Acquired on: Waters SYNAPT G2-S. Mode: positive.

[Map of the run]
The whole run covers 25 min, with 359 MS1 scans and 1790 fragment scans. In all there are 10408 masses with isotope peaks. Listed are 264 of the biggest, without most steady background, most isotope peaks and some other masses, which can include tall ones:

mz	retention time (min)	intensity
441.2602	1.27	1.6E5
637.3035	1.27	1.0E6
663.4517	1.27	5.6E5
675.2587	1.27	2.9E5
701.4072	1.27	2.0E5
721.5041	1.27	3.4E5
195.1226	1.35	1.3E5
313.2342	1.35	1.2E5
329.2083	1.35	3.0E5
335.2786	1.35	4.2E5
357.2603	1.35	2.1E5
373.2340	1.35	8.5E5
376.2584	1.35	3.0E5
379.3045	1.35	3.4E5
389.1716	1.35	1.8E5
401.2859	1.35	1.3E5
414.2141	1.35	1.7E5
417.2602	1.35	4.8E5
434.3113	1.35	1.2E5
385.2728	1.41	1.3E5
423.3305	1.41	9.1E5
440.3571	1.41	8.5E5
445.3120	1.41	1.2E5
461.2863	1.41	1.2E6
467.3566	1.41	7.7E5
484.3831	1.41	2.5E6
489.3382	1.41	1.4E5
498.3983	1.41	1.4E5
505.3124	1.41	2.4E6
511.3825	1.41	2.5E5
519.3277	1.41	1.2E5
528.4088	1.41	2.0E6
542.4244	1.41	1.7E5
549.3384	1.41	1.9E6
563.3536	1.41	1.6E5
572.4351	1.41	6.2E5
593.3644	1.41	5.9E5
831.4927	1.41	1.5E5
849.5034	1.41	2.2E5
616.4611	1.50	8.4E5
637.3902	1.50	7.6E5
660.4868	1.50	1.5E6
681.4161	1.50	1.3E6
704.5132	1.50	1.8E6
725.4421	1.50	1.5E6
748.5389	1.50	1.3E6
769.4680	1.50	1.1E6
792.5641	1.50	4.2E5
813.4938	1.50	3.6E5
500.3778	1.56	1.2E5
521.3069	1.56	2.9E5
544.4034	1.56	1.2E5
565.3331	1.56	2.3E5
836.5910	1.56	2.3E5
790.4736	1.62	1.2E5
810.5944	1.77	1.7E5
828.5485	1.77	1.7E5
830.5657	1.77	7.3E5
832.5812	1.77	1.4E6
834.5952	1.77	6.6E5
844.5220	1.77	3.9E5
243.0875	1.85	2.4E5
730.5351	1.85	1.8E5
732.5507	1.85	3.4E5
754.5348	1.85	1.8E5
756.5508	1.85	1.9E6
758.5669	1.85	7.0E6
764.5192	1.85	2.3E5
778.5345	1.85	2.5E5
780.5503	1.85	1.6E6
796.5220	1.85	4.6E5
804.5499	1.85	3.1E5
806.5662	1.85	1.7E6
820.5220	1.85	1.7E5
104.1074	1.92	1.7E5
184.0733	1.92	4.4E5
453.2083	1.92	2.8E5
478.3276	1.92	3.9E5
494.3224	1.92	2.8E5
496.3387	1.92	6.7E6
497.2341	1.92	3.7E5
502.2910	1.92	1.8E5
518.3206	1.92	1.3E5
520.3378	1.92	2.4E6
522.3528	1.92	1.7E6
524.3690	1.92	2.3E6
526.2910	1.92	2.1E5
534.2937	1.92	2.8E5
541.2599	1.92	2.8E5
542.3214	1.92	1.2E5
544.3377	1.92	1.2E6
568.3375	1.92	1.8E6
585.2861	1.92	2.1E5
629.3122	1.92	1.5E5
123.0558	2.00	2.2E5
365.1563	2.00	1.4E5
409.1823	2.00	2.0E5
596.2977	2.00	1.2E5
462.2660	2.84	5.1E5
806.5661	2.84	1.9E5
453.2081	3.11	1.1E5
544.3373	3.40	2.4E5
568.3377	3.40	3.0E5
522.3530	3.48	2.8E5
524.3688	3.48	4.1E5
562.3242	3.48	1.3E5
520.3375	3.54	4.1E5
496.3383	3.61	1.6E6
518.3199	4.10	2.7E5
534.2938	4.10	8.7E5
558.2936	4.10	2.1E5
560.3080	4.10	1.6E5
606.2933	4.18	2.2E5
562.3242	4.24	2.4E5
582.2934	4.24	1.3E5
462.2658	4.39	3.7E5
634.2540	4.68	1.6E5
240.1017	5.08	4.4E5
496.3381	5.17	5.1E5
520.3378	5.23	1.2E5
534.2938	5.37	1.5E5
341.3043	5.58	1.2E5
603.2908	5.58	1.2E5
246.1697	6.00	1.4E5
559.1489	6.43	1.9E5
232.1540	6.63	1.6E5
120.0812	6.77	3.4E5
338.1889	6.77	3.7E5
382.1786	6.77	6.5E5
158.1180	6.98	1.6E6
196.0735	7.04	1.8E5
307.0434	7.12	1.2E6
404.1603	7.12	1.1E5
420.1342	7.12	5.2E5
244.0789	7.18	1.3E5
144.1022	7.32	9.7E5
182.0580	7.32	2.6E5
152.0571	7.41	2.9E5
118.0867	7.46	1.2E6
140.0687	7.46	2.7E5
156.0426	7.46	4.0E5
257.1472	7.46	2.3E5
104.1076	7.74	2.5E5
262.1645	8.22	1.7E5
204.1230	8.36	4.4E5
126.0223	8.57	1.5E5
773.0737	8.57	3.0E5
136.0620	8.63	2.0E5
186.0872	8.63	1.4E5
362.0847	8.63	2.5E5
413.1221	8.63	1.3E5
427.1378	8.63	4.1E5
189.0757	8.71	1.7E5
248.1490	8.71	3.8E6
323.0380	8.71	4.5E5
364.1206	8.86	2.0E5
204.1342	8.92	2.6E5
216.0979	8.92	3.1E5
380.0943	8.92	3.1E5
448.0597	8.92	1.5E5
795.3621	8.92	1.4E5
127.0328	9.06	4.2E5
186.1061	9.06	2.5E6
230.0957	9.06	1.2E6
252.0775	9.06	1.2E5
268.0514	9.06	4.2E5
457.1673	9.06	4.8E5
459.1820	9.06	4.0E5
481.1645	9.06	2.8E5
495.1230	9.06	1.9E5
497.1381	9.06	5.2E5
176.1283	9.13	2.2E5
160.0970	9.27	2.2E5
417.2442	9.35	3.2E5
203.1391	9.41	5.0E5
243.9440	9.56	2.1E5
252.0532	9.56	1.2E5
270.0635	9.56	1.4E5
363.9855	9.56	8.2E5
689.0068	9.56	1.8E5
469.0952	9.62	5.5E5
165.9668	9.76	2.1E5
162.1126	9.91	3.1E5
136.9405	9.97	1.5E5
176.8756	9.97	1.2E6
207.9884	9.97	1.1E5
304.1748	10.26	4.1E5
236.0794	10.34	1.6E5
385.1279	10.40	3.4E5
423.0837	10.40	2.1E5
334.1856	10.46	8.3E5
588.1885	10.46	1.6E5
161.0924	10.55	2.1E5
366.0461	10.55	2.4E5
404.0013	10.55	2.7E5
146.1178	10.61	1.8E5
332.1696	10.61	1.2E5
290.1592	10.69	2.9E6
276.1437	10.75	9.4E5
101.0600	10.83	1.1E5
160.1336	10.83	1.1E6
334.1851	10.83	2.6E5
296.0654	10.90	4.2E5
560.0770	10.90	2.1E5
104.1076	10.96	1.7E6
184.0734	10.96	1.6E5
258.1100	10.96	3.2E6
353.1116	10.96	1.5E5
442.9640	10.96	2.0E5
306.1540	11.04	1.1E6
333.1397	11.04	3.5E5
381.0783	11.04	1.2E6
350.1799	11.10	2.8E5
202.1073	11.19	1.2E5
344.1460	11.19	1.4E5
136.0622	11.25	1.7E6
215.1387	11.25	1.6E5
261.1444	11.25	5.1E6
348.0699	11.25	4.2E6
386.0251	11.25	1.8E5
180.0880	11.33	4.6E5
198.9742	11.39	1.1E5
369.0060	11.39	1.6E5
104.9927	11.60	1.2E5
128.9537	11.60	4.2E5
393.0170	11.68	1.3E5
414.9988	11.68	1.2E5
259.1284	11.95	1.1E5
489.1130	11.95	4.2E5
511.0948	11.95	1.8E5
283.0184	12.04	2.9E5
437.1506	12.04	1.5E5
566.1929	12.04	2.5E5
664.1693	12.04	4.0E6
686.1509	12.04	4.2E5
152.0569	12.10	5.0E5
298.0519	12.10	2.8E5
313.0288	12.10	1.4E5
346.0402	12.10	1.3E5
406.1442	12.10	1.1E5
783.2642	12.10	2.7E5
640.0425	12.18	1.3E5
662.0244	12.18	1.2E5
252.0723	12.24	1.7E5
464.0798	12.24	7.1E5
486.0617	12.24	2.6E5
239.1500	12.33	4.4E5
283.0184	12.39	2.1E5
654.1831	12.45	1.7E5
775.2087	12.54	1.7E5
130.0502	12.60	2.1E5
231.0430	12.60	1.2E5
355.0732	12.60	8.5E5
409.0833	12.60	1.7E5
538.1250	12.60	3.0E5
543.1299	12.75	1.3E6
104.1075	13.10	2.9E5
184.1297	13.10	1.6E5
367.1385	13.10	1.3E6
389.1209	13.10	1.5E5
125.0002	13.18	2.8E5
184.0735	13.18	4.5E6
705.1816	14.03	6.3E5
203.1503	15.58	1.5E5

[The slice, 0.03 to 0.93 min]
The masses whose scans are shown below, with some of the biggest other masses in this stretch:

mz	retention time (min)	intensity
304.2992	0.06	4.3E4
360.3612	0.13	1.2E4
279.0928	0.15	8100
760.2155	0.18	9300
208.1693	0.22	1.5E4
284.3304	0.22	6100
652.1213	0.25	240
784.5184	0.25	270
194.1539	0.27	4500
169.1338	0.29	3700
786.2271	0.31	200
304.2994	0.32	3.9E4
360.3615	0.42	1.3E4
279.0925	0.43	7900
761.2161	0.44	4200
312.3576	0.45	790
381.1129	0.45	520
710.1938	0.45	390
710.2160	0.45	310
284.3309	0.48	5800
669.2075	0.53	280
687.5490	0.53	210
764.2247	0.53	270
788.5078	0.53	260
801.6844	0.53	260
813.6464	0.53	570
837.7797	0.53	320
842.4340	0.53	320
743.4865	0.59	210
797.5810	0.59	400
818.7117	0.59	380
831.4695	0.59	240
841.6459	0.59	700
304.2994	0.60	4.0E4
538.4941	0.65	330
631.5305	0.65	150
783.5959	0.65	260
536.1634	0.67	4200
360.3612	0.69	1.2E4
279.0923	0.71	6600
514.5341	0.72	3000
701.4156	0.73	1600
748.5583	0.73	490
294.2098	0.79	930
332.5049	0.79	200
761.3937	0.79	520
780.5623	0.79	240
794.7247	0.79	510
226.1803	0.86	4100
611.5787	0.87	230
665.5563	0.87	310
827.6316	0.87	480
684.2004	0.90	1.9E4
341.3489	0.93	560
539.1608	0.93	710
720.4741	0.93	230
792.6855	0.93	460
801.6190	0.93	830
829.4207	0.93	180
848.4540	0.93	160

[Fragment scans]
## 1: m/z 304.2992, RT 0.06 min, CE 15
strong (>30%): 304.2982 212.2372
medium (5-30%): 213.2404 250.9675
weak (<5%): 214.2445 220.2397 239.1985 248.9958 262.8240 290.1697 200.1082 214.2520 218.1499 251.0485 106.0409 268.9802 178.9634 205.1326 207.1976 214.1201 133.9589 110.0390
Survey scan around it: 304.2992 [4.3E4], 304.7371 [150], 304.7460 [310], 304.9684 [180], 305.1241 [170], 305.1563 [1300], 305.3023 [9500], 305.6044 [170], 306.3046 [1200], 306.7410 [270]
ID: Candidate ion formulas, none certain: C21H38N+, score 0.12. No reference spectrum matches.

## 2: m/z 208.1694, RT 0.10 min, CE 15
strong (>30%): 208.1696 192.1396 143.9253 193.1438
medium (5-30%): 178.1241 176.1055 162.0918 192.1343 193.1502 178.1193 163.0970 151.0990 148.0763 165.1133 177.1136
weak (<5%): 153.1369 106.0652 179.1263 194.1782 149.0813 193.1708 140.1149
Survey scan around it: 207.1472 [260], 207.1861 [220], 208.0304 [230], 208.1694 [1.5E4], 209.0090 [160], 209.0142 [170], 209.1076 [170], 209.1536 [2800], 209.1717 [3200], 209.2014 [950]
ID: Tentative composition C13H22NO+. This ion alone may not settle the call.

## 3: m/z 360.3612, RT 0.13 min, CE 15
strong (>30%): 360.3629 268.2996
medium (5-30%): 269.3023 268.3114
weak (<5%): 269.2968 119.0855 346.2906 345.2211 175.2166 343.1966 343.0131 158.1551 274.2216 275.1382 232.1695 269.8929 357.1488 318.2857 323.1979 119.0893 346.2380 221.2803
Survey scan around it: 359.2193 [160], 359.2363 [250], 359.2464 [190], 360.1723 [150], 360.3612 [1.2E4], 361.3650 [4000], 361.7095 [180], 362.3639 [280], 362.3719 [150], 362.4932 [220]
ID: [M]+ of C25H46N; a weak lead is Cetalkonium, CCCCCCCCCCCCCCCC[N+](C)(C)Cc1ccccc1 or something close to it.
Fragment ions:
  119.0855 C9H11+
  268.2996 C18H38N+
  360.3629 C25H46N+ precursor

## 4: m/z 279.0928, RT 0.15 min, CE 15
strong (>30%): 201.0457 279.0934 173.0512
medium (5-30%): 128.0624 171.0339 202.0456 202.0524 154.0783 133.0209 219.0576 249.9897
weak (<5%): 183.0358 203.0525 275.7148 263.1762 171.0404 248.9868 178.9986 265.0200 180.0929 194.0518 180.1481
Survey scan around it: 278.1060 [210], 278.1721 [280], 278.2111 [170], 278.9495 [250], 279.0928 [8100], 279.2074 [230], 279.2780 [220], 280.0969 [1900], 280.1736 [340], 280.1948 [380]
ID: Tentative composition C18H16OP+. This scan alone may not settle the call.

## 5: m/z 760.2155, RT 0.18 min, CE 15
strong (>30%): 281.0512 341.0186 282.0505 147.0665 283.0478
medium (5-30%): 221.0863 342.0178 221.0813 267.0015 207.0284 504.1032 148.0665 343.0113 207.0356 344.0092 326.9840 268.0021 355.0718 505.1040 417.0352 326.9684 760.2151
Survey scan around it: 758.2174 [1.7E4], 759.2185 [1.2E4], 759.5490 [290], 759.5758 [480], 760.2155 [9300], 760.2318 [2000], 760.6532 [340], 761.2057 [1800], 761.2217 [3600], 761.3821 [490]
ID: Likely siloxane background ion.

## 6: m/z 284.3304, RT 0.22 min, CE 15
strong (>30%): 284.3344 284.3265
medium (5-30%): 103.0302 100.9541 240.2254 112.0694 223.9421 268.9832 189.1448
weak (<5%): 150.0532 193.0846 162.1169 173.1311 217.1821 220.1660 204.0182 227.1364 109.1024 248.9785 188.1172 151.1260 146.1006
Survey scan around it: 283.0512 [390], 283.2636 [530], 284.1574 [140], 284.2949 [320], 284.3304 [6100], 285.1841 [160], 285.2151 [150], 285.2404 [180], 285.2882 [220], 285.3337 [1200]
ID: Tentative composition C19H42N+.

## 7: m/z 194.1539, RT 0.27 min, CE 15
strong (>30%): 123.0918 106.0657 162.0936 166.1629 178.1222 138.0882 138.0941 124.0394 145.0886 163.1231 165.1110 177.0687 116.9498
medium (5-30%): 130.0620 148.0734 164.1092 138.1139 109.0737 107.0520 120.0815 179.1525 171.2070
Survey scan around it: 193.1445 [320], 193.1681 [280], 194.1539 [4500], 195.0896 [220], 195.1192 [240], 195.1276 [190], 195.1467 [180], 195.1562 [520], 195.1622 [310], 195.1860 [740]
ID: Tentative composition C12H20NO+. This scan alone may not settle the call. Much of the strong signal is not assigned to this ion.

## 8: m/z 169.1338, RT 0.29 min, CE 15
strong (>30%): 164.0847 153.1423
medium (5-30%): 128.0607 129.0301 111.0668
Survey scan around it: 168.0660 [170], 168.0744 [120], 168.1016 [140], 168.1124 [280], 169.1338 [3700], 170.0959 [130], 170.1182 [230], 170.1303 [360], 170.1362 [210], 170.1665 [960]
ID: Tentative composition C9H17N2O+. This scan alone may not settle the call. Much of the strong signal is not assigned to this ion.

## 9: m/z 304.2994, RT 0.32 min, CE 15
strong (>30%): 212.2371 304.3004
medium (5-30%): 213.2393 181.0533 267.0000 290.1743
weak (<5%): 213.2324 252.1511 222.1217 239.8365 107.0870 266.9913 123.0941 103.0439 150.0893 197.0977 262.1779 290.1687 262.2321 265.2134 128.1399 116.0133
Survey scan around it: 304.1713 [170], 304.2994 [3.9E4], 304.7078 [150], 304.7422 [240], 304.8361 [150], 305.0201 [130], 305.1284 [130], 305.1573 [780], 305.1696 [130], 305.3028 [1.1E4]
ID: Candidate ion formulas, none certain: C21H38N+, score 0.12. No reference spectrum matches.

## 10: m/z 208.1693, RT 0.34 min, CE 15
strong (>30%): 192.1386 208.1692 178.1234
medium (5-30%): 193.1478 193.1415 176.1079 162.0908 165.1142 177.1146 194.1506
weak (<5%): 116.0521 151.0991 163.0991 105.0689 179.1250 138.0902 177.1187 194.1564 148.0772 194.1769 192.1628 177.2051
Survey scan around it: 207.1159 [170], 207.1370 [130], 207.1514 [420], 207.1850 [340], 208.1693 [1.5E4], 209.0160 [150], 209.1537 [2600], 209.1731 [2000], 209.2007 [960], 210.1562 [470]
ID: Tentative composition C13H22NO+. This ion alone may not settle the call.
Fragment ions:
  178.1234 C11H16NO+
  192.1386 C12H18NO+
  208.1692 C13H22NO+ precursor

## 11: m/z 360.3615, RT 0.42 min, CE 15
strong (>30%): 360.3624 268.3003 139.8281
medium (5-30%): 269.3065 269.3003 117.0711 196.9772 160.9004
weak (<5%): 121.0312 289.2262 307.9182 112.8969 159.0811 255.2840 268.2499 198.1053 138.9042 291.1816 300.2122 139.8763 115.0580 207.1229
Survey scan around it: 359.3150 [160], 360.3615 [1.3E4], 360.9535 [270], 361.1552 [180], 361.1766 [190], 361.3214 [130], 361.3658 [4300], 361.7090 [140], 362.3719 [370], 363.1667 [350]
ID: [M]+ of C25H46N; a weak lead is Cetalkonium, CCCCCCCCCCCCCCCC[N+](C)(C)Cc1ccccc1 or something close to it.

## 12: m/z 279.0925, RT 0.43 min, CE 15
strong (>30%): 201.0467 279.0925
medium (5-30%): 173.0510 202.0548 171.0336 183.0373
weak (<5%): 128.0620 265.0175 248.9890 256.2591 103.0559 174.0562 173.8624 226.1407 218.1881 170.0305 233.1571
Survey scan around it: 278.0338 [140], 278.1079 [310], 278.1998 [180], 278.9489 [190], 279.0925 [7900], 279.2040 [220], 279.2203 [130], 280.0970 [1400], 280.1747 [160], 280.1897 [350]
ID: Tentatively Triphenylphosphine oxide, O=P(c1ccccc1)(c1ccccc1)c1ccccc1 (C18H15OP, [M+H]+). This scan alone may not settle the call.
Possible structures for C18H15OP [M+H]+ (probability):
  Triphenylphosphine oxide, O=P(c1ccccc1)(c1ccccc1)c1ccccc1, p=0.58
  none of these, p=0.42
Fragment ions:
  201.0467 C12H10OP+
  279.0925 C18H16OP+ precursor

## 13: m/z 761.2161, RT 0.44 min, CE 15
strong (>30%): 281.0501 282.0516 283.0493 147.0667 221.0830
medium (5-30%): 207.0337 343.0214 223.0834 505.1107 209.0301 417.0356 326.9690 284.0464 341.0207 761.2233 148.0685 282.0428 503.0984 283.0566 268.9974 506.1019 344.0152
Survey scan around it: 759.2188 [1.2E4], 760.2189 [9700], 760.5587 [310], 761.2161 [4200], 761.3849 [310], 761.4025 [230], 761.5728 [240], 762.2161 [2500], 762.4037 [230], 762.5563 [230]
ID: Likely siloxane background ion. This scan alone may not settle the call. The spectrum may be mixed.

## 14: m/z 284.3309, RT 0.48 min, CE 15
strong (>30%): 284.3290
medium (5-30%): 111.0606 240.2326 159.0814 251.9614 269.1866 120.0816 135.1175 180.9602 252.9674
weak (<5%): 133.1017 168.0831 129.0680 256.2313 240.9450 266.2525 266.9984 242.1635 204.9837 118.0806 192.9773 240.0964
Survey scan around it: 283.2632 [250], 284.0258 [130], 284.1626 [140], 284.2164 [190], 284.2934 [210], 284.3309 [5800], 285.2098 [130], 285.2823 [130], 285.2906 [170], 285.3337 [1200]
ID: No confident formula. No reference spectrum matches.

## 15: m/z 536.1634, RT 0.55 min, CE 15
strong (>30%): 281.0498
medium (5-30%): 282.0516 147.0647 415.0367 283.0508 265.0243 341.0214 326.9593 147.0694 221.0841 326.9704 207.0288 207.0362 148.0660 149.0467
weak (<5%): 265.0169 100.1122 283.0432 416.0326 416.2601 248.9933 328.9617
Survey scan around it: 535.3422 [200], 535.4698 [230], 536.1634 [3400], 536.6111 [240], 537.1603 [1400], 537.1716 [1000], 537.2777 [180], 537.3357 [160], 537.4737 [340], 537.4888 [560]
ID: Likely siloxane background ion.

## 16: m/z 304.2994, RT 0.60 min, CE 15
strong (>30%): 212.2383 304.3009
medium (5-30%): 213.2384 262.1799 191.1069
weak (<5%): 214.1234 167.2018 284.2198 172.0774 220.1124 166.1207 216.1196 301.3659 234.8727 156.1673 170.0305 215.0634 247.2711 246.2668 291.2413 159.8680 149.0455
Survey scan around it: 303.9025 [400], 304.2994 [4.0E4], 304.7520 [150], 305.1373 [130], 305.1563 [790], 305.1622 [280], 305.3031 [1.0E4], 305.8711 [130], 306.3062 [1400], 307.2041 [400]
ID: Losses from the precursor: C3H9NO2 to 213.2384. Candidate ion formulas, none certain: C21H38N+, score 0.13. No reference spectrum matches.

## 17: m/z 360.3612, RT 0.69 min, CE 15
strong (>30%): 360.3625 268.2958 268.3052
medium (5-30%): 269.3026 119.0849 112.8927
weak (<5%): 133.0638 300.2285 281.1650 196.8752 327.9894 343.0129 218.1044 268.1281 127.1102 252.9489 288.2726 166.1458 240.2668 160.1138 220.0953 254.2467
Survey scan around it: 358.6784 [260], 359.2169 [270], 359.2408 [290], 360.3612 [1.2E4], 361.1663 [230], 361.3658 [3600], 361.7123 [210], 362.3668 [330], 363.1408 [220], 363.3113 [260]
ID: Tentative composition C25H46N+.

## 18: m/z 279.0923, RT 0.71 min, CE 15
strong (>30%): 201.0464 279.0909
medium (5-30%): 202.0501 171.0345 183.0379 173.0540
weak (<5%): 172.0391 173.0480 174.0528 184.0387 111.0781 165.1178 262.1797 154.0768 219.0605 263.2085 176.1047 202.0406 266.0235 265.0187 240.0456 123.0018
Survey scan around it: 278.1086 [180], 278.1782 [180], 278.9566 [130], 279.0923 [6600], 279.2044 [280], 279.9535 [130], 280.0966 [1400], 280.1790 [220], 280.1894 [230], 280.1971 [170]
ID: Tentatively Triphenylphosphine oxide, O=P(c1ccccc1)(c1ccccc1)c1ccccc1 (C18H15OP, [M+H]+). This scan alone may not settle the call.
Possible structures for C18H15OP [M+H]+ (probability):
  Triphenylphosphine oxide, O=P(c1ccccc1)(c1ccccc1)c1ccccc1, p=0.69
  none of these, p=0.31
Fragment ions:
  201.0464 C12H10OP+
  279.0909 C18H16OP+ precursor

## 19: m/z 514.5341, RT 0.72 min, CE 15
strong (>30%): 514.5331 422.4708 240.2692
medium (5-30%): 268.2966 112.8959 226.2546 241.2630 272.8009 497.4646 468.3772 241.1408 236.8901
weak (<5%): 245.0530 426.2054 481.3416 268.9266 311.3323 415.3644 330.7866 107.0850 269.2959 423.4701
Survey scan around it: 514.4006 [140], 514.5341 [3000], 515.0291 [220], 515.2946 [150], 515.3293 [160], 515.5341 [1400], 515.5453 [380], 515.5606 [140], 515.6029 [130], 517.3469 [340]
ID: Tentative composition C36H68N+. This scan alone may not settle the call.

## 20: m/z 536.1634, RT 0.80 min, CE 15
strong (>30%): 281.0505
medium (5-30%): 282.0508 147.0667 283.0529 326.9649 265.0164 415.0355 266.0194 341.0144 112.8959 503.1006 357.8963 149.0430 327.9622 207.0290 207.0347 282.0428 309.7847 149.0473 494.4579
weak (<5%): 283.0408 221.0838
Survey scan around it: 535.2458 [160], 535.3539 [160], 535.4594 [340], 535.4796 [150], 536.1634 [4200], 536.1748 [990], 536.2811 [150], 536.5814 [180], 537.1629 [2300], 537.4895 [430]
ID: Likely siloxane background ion.

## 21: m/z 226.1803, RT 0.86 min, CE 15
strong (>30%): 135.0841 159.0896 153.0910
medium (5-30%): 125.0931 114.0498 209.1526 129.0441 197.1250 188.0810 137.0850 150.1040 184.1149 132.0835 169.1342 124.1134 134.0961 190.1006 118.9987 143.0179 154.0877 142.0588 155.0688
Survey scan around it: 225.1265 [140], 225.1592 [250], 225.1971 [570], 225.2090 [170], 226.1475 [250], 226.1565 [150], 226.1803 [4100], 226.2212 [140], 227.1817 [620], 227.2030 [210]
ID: Tentative composition C13H24NO2+. This scan alone may not settle the call. Much of the strong signal is not assigned to this ion.

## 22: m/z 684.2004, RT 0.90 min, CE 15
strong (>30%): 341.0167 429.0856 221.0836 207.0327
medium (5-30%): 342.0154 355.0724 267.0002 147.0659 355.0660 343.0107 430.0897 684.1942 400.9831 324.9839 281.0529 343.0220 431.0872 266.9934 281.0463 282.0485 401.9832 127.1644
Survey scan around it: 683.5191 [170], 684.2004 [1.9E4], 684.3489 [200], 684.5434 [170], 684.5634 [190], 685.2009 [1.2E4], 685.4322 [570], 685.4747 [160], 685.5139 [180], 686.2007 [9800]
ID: Likely siloxane background ion.

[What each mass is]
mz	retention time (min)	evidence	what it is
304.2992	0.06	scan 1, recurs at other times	unknown (perhaps background, or a peak's tail)
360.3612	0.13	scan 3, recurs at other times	tentatively Cetalkonium or an isomer, C25H46N [M]+, usually a lab contaminant (perhaps background, or a peak's tail)
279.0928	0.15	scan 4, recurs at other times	tentatively C18H16OP+ (perhaps background, or a peak's tail)
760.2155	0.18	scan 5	probably a siloxane background ion
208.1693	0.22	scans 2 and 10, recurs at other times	tentatively C13H22NO+ (perhaps background, or a peak's tail)
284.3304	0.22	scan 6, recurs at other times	tentatively C19H42N+ (perhaps background, or a peak's tail)
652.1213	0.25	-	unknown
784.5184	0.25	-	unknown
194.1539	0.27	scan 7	tentatively C12H20NO+ (the spectrum may be mixed)
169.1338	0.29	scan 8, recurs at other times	tentatively C9H17N2O+ (the spectrum may be mixed) (perhaps background, or a peak's tail)
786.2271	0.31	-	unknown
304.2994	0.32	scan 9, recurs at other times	unknown (perhaps background, or a peak's tail)
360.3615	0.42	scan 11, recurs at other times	tentatively Cetalkonium or an isomer, C25H46N [M]+, usually a lab contaminant (perhaps background, or a peak's tail)
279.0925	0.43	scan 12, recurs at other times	tentatively Triphenylphosphine oxide, C18H15OP [M+H]+, usually a lab contaminant (perhaps background, or a peak's tail)
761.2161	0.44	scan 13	probably a siloxane background ion
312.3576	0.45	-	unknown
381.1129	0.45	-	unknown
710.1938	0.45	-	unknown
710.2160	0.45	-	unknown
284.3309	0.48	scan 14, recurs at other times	unknown (perhaps background, or a peak's tail)
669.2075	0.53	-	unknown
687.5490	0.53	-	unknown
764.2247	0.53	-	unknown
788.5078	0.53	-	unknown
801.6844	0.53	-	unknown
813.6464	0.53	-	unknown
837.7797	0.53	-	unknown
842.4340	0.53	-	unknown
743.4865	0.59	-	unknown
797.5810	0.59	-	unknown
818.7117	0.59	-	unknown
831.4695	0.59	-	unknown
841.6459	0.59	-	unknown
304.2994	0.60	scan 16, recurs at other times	unknown (perhaps background, or a peak's tail)
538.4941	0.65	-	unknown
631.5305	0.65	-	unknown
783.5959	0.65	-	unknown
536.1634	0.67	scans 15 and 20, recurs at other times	probably a siloxane background ion (perhaps background, or a peak's tail)
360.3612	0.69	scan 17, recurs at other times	tentatively C25H46N+ (perhaps background, or a peak's tail)
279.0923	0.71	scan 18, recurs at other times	tentatively Triphenylphosphine oxide, C18H15OP [M+H]+, usually a lab contaminant (perhaps background, or a peak's tail)
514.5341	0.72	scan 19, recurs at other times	tentatively C36H68N+ (perhaps background, or a peak's tail)
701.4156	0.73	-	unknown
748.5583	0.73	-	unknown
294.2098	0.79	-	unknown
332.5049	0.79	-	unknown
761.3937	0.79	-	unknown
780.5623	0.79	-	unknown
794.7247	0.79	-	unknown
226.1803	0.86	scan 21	tentatively C13H24NO2+ (the spectrum may be mixed)
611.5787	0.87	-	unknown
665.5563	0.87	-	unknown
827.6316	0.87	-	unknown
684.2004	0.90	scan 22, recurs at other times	probably a siloxane background ion (perhaps background, or a peak's tail)
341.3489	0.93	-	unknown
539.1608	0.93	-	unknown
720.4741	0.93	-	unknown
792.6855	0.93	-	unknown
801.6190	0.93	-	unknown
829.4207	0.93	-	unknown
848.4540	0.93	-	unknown